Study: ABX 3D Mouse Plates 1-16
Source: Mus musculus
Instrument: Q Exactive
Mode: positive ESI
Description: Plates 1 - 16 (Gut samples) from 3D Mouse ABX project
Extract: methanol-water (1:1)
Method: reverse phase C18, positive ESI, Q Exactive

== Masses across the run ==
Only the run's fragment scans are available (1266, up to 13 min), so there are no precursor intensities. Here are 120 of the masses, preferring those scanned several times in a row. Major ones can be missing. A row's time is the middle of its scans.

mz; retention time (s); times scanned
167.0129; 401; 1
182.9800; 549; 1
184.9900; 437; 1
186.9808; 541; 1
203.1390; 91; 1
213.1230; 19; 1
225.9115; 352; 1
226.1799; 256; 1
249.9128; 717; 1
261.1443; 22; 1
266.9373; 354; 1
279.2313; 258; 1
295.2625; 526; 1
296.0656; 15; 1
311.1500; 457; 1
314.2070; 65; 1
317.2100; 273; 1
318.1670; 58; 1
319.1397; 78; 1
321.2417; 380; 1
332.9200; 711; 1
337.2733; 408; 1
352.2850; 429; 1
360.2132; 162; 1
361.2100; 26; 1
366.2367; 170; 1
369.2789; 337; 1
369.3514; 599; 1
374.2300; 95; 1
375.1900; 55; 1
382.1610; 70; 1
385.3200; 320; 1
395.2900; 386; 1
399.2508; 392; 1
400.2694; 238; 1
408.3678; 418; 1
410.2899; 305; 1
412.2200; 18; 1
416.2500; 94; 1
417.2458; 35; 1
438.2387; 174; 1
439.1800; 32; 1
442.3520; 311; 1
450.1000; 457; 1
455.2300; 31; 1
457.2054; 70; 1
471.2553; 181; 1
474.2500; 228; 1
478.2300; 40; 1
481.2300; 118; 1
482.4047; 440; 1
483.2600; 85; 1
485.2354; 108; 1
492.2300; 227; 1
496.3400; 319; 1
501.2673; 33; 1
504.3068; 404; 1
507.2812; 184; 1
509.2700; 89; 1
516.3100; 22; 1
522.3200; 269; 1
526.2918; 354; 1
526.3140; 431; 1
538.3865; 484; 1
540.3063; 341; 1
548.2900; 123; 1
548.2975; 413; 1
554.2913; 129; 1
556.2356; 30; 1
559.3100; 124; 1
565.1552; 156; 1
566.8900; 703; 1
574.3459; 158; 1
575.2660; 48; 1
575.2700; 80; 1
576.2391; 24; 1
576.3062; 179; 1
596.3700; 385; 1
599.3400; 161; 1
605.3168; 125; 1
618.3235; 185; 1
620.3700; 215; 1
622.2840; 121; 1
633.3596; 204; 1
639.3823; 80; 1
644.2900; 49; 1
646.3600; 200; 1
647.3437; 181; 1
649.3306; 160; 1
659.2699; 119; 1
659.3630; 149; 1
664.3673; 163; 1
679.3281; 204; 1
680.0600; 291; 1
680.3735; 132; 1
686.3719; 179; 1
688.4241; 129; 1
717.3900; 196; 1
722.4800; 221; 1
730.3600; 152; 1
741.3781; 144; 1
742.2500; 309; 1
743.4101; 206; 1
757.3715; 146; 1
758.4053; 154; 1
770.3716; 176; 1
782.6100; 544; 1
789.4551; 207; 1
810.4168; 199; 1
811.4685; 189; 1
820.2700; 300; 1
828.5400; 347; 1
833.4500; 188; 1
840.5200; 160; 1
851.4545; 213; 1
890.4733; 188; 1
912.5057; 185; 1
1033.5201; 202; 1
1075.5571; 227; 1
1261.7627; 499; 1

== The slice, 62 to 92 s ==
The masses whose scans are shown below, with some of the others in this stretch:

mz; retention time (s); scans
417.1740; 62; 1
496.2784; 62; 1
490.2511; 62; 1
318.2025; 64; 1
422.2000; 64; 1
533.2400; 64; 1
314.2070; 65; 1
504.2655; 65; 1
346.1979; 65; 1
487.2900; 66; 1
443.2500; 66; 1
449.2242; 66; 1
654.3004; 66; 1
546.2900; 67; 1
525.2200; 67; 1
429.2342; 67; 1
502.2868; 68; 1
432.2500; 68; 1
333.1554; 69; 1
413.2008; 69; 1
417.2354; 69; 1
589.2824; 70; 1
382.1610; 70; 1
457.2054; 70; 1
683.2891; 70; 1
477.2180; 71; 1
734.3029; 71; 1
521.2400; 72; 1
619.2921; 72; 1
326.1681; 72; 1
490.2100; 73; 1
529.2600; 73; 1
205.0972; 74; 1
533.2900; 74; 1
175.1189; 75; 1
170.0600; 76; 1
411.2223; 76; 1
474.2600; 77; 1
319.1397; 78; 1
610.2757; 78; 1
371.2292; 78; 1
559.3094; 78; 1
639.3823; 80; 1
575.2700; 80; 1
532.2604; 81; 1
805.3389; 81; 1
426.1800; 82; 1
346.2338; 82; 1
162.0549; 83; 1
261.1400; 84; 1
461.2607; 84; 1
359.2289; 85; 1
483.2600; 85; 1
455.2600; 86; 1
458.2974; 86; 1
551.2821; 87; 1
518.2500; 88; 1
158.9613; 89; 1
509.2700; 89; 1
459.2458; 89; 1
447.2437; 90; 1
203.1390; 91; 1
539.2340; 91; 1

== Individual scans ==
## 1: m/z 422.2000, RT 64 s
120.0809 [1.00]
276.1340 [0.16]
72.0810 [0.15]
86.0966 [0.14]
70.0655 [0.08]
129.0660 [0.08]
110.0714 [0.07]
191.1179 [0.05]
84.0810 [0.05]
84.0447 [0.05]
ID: Ion formula probably C17H29N5NaO6+. Another ion of the same compound would help confirm this.
Fragment ions:
276.1340 C14H18N3O3+
191.1179 C11H15N2O+
129.0660 C5H9N2O2+
120.0809 C8H10N+
110.0714 C5H8N3+
86.0966 C5H12N+
84.0810 C5H10N+
84.0447 C4H6NO+
72.0810 C4H10N+
70.0655 C4H8N+

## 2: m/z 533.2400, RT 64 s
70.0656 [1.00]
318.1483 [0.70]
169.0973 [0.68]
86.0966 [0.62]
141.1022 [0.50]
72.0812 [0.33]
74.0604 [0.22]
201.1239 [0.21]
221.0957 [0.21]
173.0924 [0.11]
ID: C21H37N6O8S+; most likely C21H36N6O8S as [M+H]+. No structure assigned.
Chance of each structure for C21H36N6O8S [M+H]+:
CSCCC(NC(=O)C(C)NC(=O)C1CCCN1C(=O)C(NC(=O)C(N)CC(N)=O)C(C)O)C(=O)O (in silico): 11%
not listed: 89%
Fragment ions:
318.1483 C13H24N3O4S+
201.1239 C9H17N2O3+
173.0924 C7H13N2O3+
169.0973 C8H13N2O2+
141.1022 C7H13N2O+
86.0966 C5H12N+
74.0604 C3H8NO+
72.0812 C4H10N+
70.0656 C4H8N+

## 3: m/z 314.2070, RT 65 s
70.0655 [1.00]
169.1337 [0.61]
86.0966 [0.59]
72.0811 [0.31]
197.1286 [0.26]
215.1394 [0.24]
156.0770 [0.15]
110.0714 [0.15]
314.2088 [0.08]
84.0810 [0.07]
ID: [M+H]+ of C15H27N3O4; a weak lead is Pro-Val-Val, CC(C)C(NC(=O)C(NC(=O)C1CCCN1)C(C)C)C(=O)O or something close to it.
Fragment ions:
314.2088 C15H28N3O4+ (precursor)
215.1394 C10H19N2O3+
197.1286 C10H17N2O2+
169.1337 C9H17N2O+
156.0770 C6H10N3O2+
110.0714 C5H8N3+
86.0966 C5H12N+
84.0810 C5H10N+
72.0811 C4H10N+
70.0655 C4H8N+

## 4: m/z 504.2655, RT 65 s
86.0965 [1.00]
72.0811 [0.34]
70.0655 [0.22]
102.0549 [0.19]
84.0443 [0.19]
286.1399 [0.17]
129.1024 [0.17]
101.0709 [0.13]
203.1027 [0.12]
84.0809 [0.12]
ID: C21H38N5O9+; most likely C21H37N5O9 as [M+H]+. No structure assigned. A better scan would help confirm this.
Fragment ions:
286.1399 C12H20N3O5+
203.1027 C8H15N2O4+
102.0549 C4H8NO2+
101.0709 C4H9N2O+
86.0965 C5H12N+
84.0809 C5H10N+
84.0443 C4H6NO+
72.0811 C4H10N+
70.0655 C4H8N+

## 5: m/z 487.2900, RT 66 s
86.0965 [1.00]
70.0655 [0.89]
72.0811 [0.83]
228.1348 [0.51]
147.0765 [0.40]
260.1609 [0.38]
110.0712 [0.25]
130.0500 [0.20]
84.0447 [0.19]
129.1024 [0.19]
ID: Small ions: 147.0765 C5H11N2O3+, 130.0500 C5H8NO3+, 110.0712 C5H8N3+, 86.0965 C5H12N+, 84.0447 C4H6NO+, 72.0811 C4H10N+, 70.0655 C4H8N+. Possible markers: 110.0712 (histidine immonium), 86.0965 (leucine or isoleucine immonium), 84.0447 (glutamate or glutamine fragment).

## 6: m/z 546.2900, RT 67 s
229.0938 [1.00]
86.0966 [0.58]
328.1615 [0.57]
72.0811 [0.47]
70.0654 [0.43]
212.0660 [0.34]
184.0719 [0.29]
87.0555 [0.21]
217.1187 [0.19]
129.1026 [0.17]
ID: C22H40N7O9+; most likely C22H39N7O9 as [M+H]+. No structure assigned.
Fragment ions:
229.0938 C8H13N4O4+
217.1187 C9H17N2O4+
212.0660 C8H10N3O4+
184.0719 C7H10N3O3+
87.0555 C3H7N2O+
86.0966 C5H12N+
72.0811 C4H10N+
70.0654 C4H8N+

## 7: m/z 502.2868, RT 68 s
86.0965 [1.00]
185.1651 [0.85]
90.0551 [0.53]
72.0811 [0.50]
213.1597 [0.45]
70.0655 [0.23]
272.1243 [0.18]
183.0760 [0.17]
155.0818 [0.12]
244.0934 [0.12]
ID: Ion formula probably C22H40N5O8+. Another ion of the same compound would help confirm this.
Fragment ions:
272.1243 C11H18N3O5+
244.0934 C9H14N3O5+
213.1597 C11H21N2O2+
185.1651 C10H21N2O+
183.0760 C8H11N2O3+
155.0818 C7H11N2O2+
90.0551 C3H8NO2+
86.0965 C5H12N+
72.0811 C4H10N+
70.0655 C4H8N+

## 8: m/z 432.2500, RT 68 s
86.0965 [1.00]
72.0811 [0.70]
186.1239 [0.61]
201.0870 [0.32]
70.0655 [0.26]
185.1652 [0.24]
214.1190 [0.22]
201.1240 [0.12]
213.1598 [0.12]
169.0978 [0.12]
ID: Small ions: 86.0965 C5H12N+, 72.0811 C4H10N+, 70.0655 C4H8N+. Possible markers: 86.0965 (leucine or isoleucine immonium), 70.0655 (proline immonium).

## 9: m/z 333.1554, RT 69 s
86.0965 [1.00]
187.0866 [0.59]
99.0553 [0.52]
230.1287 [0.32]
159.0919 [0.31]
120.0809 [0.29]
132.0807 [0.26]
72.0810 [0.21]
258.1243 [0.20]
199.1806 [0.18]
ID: Likely CC(N)C(=O)NC(Cc1c[nH]c2ccccc12)C(=O)NCC(=O)O or a close isomer (C16H20N4O4, [M+H]+). Likely class: Polypeptides.
Fragment ions:
258.1243 C14H16N3O2+
230.1287 C13H16N3O+
187.0866 C11H11N2O+
159.0919 C10H11N2+
132.0807 C9H10N+
120.0809 C8H10N+
99.0553 C4H7N2O+
86.0965 C5H12N+
72.0810 C4H10N+

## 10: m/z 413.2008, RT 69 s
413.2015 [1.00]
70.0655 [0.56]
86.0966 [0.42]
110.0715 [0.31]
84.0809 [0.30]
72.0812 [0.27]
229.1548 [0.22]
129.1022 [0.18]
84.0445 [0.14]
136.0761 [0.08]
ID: Ion formula probably C18H29N4O7+. Another ion of the same compound would help confirm this.
Fragment ions:
413.2015 C18H29N4O7+ (precursor)
229.1548 C11H21N2O3+
136.0761 C8H10NO+
110.0715 C5H8N3+
86.0966 C5H12N+
84.0809 C5H10N+
84.0445 C4H6NO+
72.0812 C4H10N+
70.0655 C4H8N+

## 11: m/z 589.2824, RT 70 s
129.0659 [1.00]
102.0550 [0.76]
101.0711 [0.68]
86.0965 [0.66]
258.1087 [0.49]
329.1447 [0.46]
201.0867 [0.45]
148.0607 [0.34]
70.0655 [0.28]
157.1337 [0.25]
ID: C24H41N6O11+; most likely C24H40N6O11 as [M+H]+. No structure assigned. Likely class: Carboxylic acids and derivatives.
Fragment ions:
258.1087 C10H16N3O5+
201.0867 C8H13N2O4+
157.1337 C8H17N2O+
148.0607 C5H10NO4+
129.0659 C5H9N2O2+
102.0550 C4H8NO2+
101.0711 C4H9N2O+
86.0965 C5H12N+
70.0655 C4H8N+

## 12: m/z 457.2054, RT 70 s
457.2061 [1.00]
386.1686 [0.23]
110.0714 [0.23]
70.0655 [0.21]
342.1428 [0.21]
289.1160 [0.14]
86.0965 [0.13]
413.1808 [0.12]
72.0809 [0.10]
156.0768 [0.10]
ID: C21H30N4NaO6+; most likely C21H30N4O6 as [M+Na]+. No structure assigned. Likely class: Polypeptides.
Chance of each structure for C21H30N4O6 [M+Na]+:
CC(NC(=O)C1CCCN1C(=O)C(NC(=O)C(N)Cc1ccccc1)C(C)O)C(=O)O (in silico): 8%
CC(NC(=O)C1CCCN1C(=O)C(Cc1ccccc1)NC(=O)C(N)C(C)O)C(=O)O (in silico): 5%
not listed: 87%
Fragment ions:
457.2061 C21H30N4NaO6+ (precursor)
386.1686 C18H25N3NaO5+
342.1428 C16H21N3NaO4+
289.1160 C13H18N2NaO4+
156.0768 C6H10N3O2+
110.0714 C5H8N3+
86.0965 C5H12N+
72.0809 C4H10N+
70.0655 C4H8N+

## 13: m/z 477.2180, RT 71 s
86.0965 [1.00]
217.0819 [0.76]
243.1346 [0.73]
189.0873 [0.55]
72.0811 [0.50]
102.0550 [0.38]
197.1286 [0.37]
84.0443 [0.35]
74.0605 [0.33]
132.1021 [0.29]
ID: Ion formula probably C19H33N4O10+. This spectrum alone may not be enough to confirm it.
Fragment ions:
243.1346 C11H19N2O4+
217.0819 C8H13N2O5+
197.1286 C10H17N2O2+
189.0873 C7H13N2O4+
132.1021 C6H14NO2+
102.0550 C4H8NO2+
86.0965 C5H12N+
84.0443 C4H6NO+
74.0605 C3H8NO+
72.0811 C4H10N+

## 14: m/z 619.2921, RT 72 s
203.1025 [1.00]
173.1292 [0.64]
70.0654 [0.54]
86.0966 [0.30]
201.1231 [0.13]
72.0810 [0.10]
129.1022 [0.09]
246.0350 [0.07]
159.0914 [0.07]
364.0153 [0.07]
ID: Ion formula probably C25H43N6O12+.
Fragment ions:
203.1025 C8H15N2O4+
201.1231 C9H17N2O3+
173.1292 C8H17N2O2+
159.0914 C10H11N2+
86.0966 C5H12N+
72.0810 C4H10N+
70.0654 C4H8N+

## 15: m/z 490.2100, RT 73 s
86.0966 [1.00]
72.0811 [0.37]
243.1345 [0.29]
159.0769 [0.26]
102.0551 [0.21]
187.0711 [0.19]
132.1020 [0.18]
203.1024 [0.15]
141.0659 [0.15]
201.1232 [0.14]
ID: Small ions: 159.0769 C6H11N2O3+, 141.0659 C6H9N2O2+, 132.1020 C6H14NO2+, 102.0551 C4H8NO2+, 86.0966 C5H12N+, 72.0811 C4H10N+. Possible markers: 86.0966 (leucine or isoleucine immonium).

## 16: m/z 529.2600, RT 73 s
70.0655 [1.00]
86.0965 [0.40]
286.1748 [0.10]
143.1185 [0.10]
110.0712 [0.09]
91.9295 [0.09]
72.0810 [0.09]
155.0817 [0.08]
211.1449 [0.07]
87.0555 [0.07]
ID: Small ions: 155.0817 C7H11N2O2+, 143.1185 C7H15N2O+, 110.0712 C5H8N3+, 87.0555 C3H7N2O+, 86.0965 C5H12N+, 72.0810 C4H10N+, 70.0655 C4H8N+. Possible markers: 86.0965 (leucine or isoleucine immonium), 70.0655 (proline immonium).

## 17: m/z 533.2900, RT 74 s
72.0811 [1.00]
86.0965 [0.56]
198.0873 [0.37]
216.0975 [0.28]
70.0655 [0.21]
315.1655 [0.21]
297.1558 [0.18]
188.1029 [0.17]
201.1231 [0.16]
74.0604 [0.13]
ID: Small ions: 86.0965 C5H12N+, 74.0604 C3H8NO+, 72.0811 C4H10N+, 70.0655 C4H8N+. Possible markers: 86.0965 (leucine or isoleucine immonium), 70.0655 (proline immonium). Ranked ion formulas (unconfirmed): C27H42N4O5P+ 0.09.

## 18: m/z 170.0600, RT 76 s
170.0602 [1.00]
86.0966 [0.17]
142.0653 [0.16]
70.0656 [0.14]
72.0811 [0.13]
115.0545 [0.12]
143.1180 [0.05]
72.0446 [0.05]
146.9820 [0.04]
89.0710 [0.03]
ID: The ion is C11H8NO+.

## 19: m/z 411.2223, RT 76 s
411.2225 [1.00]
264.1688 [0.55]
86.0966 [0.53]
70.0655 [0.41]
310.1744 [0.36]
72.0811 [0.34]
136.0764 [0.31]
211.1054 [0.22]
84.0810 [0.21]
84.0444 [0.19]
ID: C17H32N4NaO6+; most likely C17H32N4O6 as [M+Na]+. No structure assigned.
Fragment ions:
411.2225 C17H32N4NaO6+ (precursor)
310.1744 C13H25N3NaO4+
264.1688 C12H23N3NaO2+
211.1054 C8H16N2NaO3+
136.0764 C8H10NO+
86.0966 C5H12N+
84.0810 C5H10N+
84.0444 C4H6NO+
72.0811 C4H10N+
70.0655 C4H8N+

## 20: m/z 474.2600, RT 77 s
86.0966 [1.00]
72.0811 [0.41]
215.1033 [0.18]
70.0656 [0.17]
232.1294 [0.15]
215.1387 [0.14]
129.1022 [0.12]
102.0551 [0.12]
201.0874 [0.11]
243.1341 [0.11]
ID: Small ions: 102.0551 C4H8NO2+, 86.0966 C5H12N+, 72.0811 C4H10N+, 70.0656 C4H8N+. Possible markers: 86.0966 (leucine or isoleucine immonium), 70.0656 (proline immonium). Ranked ion formulas (unconfirmed): C25H36N3O6+ 0.28.

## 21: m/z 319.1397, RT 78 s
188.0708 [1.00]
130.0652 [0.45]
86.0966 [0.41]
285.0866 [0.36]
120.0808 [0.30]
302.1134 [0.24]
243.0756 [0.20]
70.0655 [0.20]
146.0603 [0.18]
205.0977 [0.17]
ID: Likely Asn-Trp, NC(=O)CC(N)C(=O)NC(Cc1c[nH]c2ccccc12)C(=O)O or a close isomer (C15H18N4O4, [M+H]+). Likely class: Carboxylic acids and derivatives.
Fragment ions:
302.1134 C15H16N3O4+
243.0756 C13H11N2O3+
205.0977 C11H13N2O2+
188.0708 C11H10NO2+
146.0603 C9H8NO+
130.0652 C9H8N+
120.0808 C8H10N+
86.0966 C5H12N+
70.0655 C4H8N+

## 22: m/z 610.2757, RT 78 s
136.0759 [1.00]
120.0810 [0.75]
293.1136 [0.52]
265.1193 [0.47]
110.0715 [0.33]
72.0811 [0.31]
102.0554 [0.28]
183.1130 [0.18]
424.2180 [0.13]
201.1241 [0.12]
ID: Small ions: 136.0759 C8H10NO+, 120.0810 C8H10N+, 110.0715 C5H8N3+, 102.0554 C4H8NO2+, 72.0811 C4H10N+. Possible markers: 136.0759 (tyrosine immonium), 120.0810 (phenylalanine immonium), 110.0715 (histidine immonium). Ranked ion formulas (unconfirmed): C32H40N3O9+ 0.10.

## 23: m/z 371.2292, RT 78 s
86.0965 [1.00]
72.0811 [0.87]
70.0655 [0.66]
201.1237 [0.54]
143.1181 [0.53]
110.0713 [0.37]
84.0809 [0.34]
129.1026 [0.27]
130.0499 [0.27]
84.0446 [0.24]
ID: Elutes with scan 19, and the two masses fit one molecule, C17H32N4O6, as [M+Na]+ there and [M+H-H2O]+ here. The ion is then C17H31N4O5+.
Fragment ions:
201.1237 C9H17N2O3+
143.1181 C7H15N2O+
130.0499 C5H8NO3+
110.0713 C5H8N3+
86.0965 C5H12N+
84.0809 C5H10N+
84.0446 C4H6NO+
72.0811 C4H10N+
70.0655 C4H8N+

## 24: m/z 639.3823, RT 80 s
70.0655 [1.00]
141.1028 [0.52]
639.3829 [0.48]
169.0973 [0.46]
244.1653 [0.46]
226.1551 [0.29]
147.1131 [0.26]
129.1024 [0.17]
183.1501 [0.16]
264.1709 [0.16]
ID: [M+H]+ of C29H50N8O8; a weak lead is CC(C)CC(NC(=O)C1CCCN1C(=O)C(C)N)C(=O)NC(CC(N)=O)C(=O)N1CCCC1C(=O)NC(CCCCN)C(=O)O or something close to it.
Chance of each structure for C29H50N8O8 [M+H]+:
CC(C)CC(NC(=O)C1CCCN1C(=O)C(C)N)C(=O)NC(CC(N)=O)C(=O)N1CCCC1C(=O)NC(CCCCN)C(=O)O: 28%
not listed: 72%
Fragment ions:
639.3829 C29H51N8O8+ (precursor)
264.1709 C14H22N3O2+
244.1653 C11H22N3O3+
226.1551 C11H20N3O2+
183.1501 C10H19N2O+
169.0973 C8H13N2O2+
147.1131 C6H15N2O2+
141.1028 C7H13N2O+
70.0655 C4H8N+

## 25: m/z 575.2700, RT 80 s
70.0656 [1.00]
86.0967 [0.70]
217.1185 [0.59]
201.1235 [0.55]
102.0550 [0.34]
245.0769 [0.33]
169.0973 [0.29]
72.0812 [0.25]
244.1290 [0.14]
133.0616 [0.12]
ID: Small ions: 169.0973 C8H13N2O2+, 102.0550 C4H8NO2+, 86.0967 C5H12N+, 72.0812 C4H10N+, 70.0656 C4H8N+. Possible markers: 86.0967 (leucine or isoleucine immonium), 70.0656 (proline immonium).

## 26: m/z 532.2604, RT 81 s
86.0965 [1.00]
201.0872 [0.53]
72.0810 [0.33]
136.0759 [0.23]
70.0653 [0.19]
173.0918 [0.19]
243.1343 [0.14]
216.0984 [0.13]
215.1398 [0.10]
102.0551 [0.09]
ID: Ion formula probably C22H38N5O10+.
Fragment ions:
243.1343 C11H19N2O4+
216.0984 C8H14N3O4+
215.1398 C10H19N2O3+
201.0872 C8H13N2O4+
173.0918 C7H13N2O3+
136.0759 C8H10NO+
102.0551 C4H8NO2+
86.0965 C5H12N+
72.0810 C4H10N+
70.0653 C4H8N+

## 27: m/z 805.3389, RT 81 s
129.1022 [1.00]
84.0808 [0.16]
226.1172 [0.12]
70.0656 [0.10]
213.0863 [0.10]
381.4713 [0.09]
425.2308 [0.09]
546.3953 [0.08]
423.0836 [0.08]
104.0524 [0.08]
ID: Ion formula probably C32H53N8O14S+. A better scan would help confirm this.
Fragment ions:
226.1172 C8H14N6O2+•
213.0863 C9H13N2O4+
104.0524 C4H10NS+
84.0808 C5H10N+
70.0656 C4H8N+

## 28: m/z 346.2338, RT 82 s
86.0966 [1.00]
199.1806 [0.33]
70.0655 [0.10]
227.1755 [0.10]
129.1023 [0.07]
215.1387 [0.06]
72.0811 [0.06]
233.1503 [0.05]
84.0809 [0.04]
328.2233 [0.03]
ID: [M+H]+ of C16H31N3O5; a weak lead is Leu-Leu-Thr, CC(C)CC(N)C(=O)NC(CC(C)C)C(=O)NC(C(=O)O)C(C)O or something close to it. Likely class: Polypeptides.
Fragment ions:
233.1503 C10H21N2O4+
227.1755 C12H23N2O2+
215.1387 C10H19N2O3+
199.1806 C11H23N2O+
86.0966 C5H12N+
72.0811 C4H10N+
70.0655 C4H8N+

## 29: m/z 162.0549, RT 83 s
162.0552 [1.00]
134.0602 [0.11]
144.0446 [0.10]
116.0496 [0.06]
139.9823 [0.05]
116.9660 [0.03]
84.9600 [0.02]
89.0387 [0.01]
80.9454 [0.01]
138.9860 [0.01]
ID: C9H8NO2+; most likely C9H7NO2 as [M+H]+. No structure assigned.
Chance of each structure for C9H7NO2 [M+H]+:
2,4-Quinolinediol, Oc1cc(O)c2ccccc2n1: 13%
2,3-dihydroisoquinoline-1,4-dione, O=C1CNC(=O)c2ccccc21: 4%
quinoline-2,6-diol, Oc1ccc2nc(O)ccc2c1: 3%
1,2-dihydroisoquinoline-3,4-dione, O=C1NCc2ccccc2C1=O: 3%
not listed: 77%
Fragment ions:
162.0552 C9H8NO2+ (precursor)
144.0446 C9H6NO+
134.0602 C8H8NO+
116.0496 C8H6N+
89.0387 C7H5+

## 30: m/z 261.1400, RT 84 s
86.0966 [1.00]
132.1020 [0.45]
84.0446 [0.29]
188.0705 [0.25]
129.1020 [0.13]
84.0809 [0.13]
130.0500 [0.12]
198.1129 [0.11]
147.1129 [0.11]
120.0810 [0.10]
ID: Small ions: 147.1129 C6H15N2O2+, 132.1020 C6H14NO2+, 86.0966 C5H12N+, 84.0809 C5H10N+, 84.0446 C4H6NO+. Possible markers: 86.0966 (leucine or isoleucine immonium), 84.0446 (glutamate or glutamine fragment).

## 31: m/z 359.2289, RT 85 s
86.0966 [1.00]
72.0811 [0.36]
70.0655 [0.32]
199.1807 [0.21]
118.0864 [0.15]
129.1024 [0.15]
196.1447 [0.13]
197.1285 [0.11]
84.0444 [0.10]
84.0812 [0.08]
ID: [M+H]+ of C16H30N4O5; a weak lead is Gln-Val-Leu, CC(C)CC(NC(=O)C(NC(=O)C(N)CCC(N)=O)C(C)C)C(=O)O or something close to it.
Chance of each structure for C16H30N4O5 [M+H]+:
Gln-Val-Leu, CC(C)CC(NC(=O)C(NC(=O)C(N)CCC(N)=O)C(C)C)C(=O)O: 17%
Gln-Val-Ile, CCC(C)C(NC(=O)C(NC(=O)C(N)CCC(N)=O)C(C)C)C(=O)O: 10%
Gln-Leu-Val, CC(C)CC(NC(=O)C(N)CCC(N)=O)C(=O)NC(C(=O)O)C(C)C: 5%
not listed: 68%
Fragment ions:
199.1807 C11H23N2O+
197.1285 C10H17N2O2+
196.1447 C10H18N3O+
118.0864 C5H12NO2+
86.0966 C5H12N+
84.0812 C5H10N+
84.0444 C4H6NO+
72.0811 C4H10N+
70.0655 C4H8N+

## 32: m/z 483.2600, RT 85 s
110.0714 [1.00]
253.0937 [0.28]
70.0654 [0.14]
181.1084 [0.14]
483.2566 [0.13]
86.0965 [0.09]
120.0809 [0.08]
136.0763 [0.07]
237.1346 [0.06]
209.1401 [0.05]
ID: Small ions: 136.0763 C8H10NO+, 120.0809 C8H10N+, 110.0714 C5H8N3+, 86.0965 C5H12N+, 70.0654 C4H8N+. Possible markers: 110.0714 (histidine immonium). Ranked ion formulas (unconfirmed): C26H35N4O5+ 0.30.

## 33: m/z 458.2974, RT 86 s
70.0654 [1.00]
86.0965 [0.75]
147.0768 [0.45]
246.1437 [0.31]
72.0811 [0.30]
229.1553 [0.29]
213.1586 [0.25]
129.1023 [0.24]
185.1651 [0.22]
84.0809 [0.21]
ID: Ion formula probably C21H40N5O6+. Another ion of the same compound would help confirm this.
Fragment ions:
229.1553 C11H21N2O3+
185.1651 C10H21N2O+
147.0768 C5H11N2O3+
86.0965 C5H12N+
84.0809 C5H10N+
72.0811 C4H10N+
70.0654 C4H8N+

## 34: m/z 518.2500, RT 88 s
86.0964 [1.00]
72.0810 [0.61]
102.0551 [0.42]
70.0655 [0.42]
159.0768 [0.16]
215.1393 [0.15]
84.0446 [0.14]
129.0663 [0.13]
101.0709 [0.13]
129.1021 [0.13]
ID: Small ions: 159.0768 C6H11N2O3+, 129.0663 C5H9N2O2+, 102.0551 C4H8NO2+, 101.0709 C4H9N2O+, 86.0964 C5H12N+, 84.0446 C4H6NO+, 72.0810 C4H10N+, 70.0655 C4H8N+. Possible markers: 86.0964 (leucine or isoleucine immonium), 70.0655 (proline immonium).

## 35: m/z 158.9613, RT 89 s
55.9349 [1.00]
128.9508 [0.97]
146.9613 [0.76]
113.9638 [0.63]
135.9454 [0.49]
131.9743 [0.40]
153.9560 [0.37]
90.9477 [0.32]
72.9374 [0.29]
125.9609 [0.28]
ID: Likely inorganic or metal-containing ion.

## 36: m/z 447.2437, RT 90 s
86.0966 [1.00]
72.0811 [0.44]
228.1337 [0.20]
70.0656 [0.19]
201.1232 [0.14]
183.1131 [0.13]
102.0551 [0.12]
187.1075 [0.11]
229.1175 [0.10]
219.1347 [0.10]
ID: C19H35N4O8+; most likely C19H34N4O8 as [M+H]+. No structure assigned.
Fragment ions:
229.1175 C10H17N2O4+
228.1337 C10H18N3O3+
219.1347 C9H19N2O4+
201.1232 C9H17N2O3+
187.1075 C8H15N2O3+
183.1131 C9H15N2O2+
102.0551 C4H8NO2+
86.0966 C5H12N+
72.0811 C4H10N+
70.0656 C4H8N+

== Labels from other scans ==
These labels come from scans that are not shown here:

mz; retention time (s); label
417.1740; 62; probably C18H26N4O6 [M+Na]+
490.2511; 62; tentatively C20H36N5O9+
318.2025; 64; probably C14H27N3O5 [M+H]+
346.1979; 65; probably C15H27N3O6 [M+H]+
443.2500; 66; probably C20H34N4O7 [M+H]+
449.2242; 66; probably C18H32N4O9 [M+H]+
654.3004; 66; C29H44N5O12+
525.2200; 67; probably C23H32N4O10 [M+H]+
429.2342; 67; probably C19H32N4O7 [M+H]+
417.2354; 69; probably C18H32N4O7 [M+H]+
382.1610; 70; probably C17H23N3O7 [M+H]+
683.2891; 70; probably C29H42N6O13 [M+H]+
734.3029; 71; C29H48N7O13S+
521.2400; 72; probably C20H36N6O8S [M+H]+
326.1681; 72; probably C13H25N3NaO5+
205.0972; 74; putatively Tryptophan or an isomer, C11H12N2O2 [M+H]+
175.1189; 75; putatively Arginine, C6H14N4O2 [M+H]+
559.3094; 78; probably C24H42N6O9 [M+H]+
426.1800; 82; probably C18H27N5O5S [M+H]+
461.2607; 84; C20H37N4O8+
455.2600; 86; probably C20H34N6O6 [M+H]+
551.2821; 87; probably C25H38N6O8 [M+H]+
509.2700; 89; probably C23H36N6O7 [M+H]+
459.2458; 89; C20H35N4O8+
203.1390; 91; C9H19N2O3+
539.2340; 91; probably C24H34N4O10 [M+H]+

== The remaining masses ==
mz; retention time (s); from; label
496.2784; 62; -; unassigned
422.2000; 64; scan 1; tentatively C17H29N5NaO6+
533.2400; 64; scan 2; probably C21H36N6O8S [M+H]+
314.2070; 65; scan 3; tentatively Pro-Val-Val or an isomer, C15H27N3O4 [M+H]+
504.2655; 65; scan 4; probably C21H37N5O9 [M+H]+
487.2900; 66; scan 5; unassigned
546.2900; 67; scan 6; probably C22H39N7O9 [M+H]+
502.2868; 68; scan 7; tentatively C22H40N5O8+
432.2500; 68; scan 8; unassigned
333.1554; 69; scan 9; likely CC(N)C(=O)NC(Cc1c[nH]c2ccccc12)C(=O)NCC(=O)O or an isomer, C16H20N4O4 [M+H]+
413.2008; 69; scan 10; tentatively C18H29N4O7+
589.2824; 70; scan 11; probably C24H40N6O11 [M+H]+
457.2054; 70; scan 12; probably C21H30N4O6 [M+Na]+
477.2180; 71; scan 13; tentatively C19H33N4O10+
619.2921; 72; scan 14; tentatively C25H43N6O12+
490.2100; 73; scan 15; unassigned
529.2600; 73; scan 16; unassigned
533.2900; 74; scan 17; unassigned
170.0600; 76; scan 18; probably C11H8NO+
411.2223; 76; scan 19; probably C17H32N4O6 [M+Na]+
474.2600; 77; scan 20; unassigned
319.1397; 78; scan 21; likely Asn-Trp or an isomer, C15H18N4O4 [M+H]+
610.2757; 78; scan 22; unassigned
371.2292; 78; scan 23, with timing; probably [M+H-H2O]+ of the molecule that gives 411.2223 (C17H32N4O6)
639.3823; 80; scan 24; tentatively CC(C)CC(NC(=O)C1CCCN1C(=O)C(C)N)C(=O)NC(CC(N)=O)C(=O)N1CCCC1C(=O)NC(CCCCN)C(=O)O or an isomer, C29H50N8O8 [M+H]+
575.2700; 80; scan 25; unassigned
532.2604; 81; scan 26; tentatively C22H38N5O10+
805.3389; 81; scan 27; tentatively C32H53N8O14S+
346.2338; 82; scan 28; tentatively Leu-Leu-Thr or an isomer, C16H31N3O5 [M+H]+
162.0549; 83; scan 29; probably C9H7NO2 [M+H]+
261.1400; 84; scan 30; unassigned
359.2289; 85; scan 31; tentatively Gln-Val-Leu or an isomer, C16H30N4O5 [M+H]+
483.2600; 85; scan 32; unassigned
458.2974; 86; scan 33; tentatively C21H40N5O6+
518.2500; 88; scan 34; unassigned
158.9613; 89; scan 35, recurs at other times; probably an inorganic or metal-containing ion (perhaps background, or a peak's tail)
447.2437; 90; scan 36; probably C19H34N4O8 [M+H]+

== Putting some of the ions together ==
- At 76 s, 2 masses probably come from one molecule, C17H32N4O6: 411.2223 [M+Na]+ and 371.2292 [M+H-H2O]+.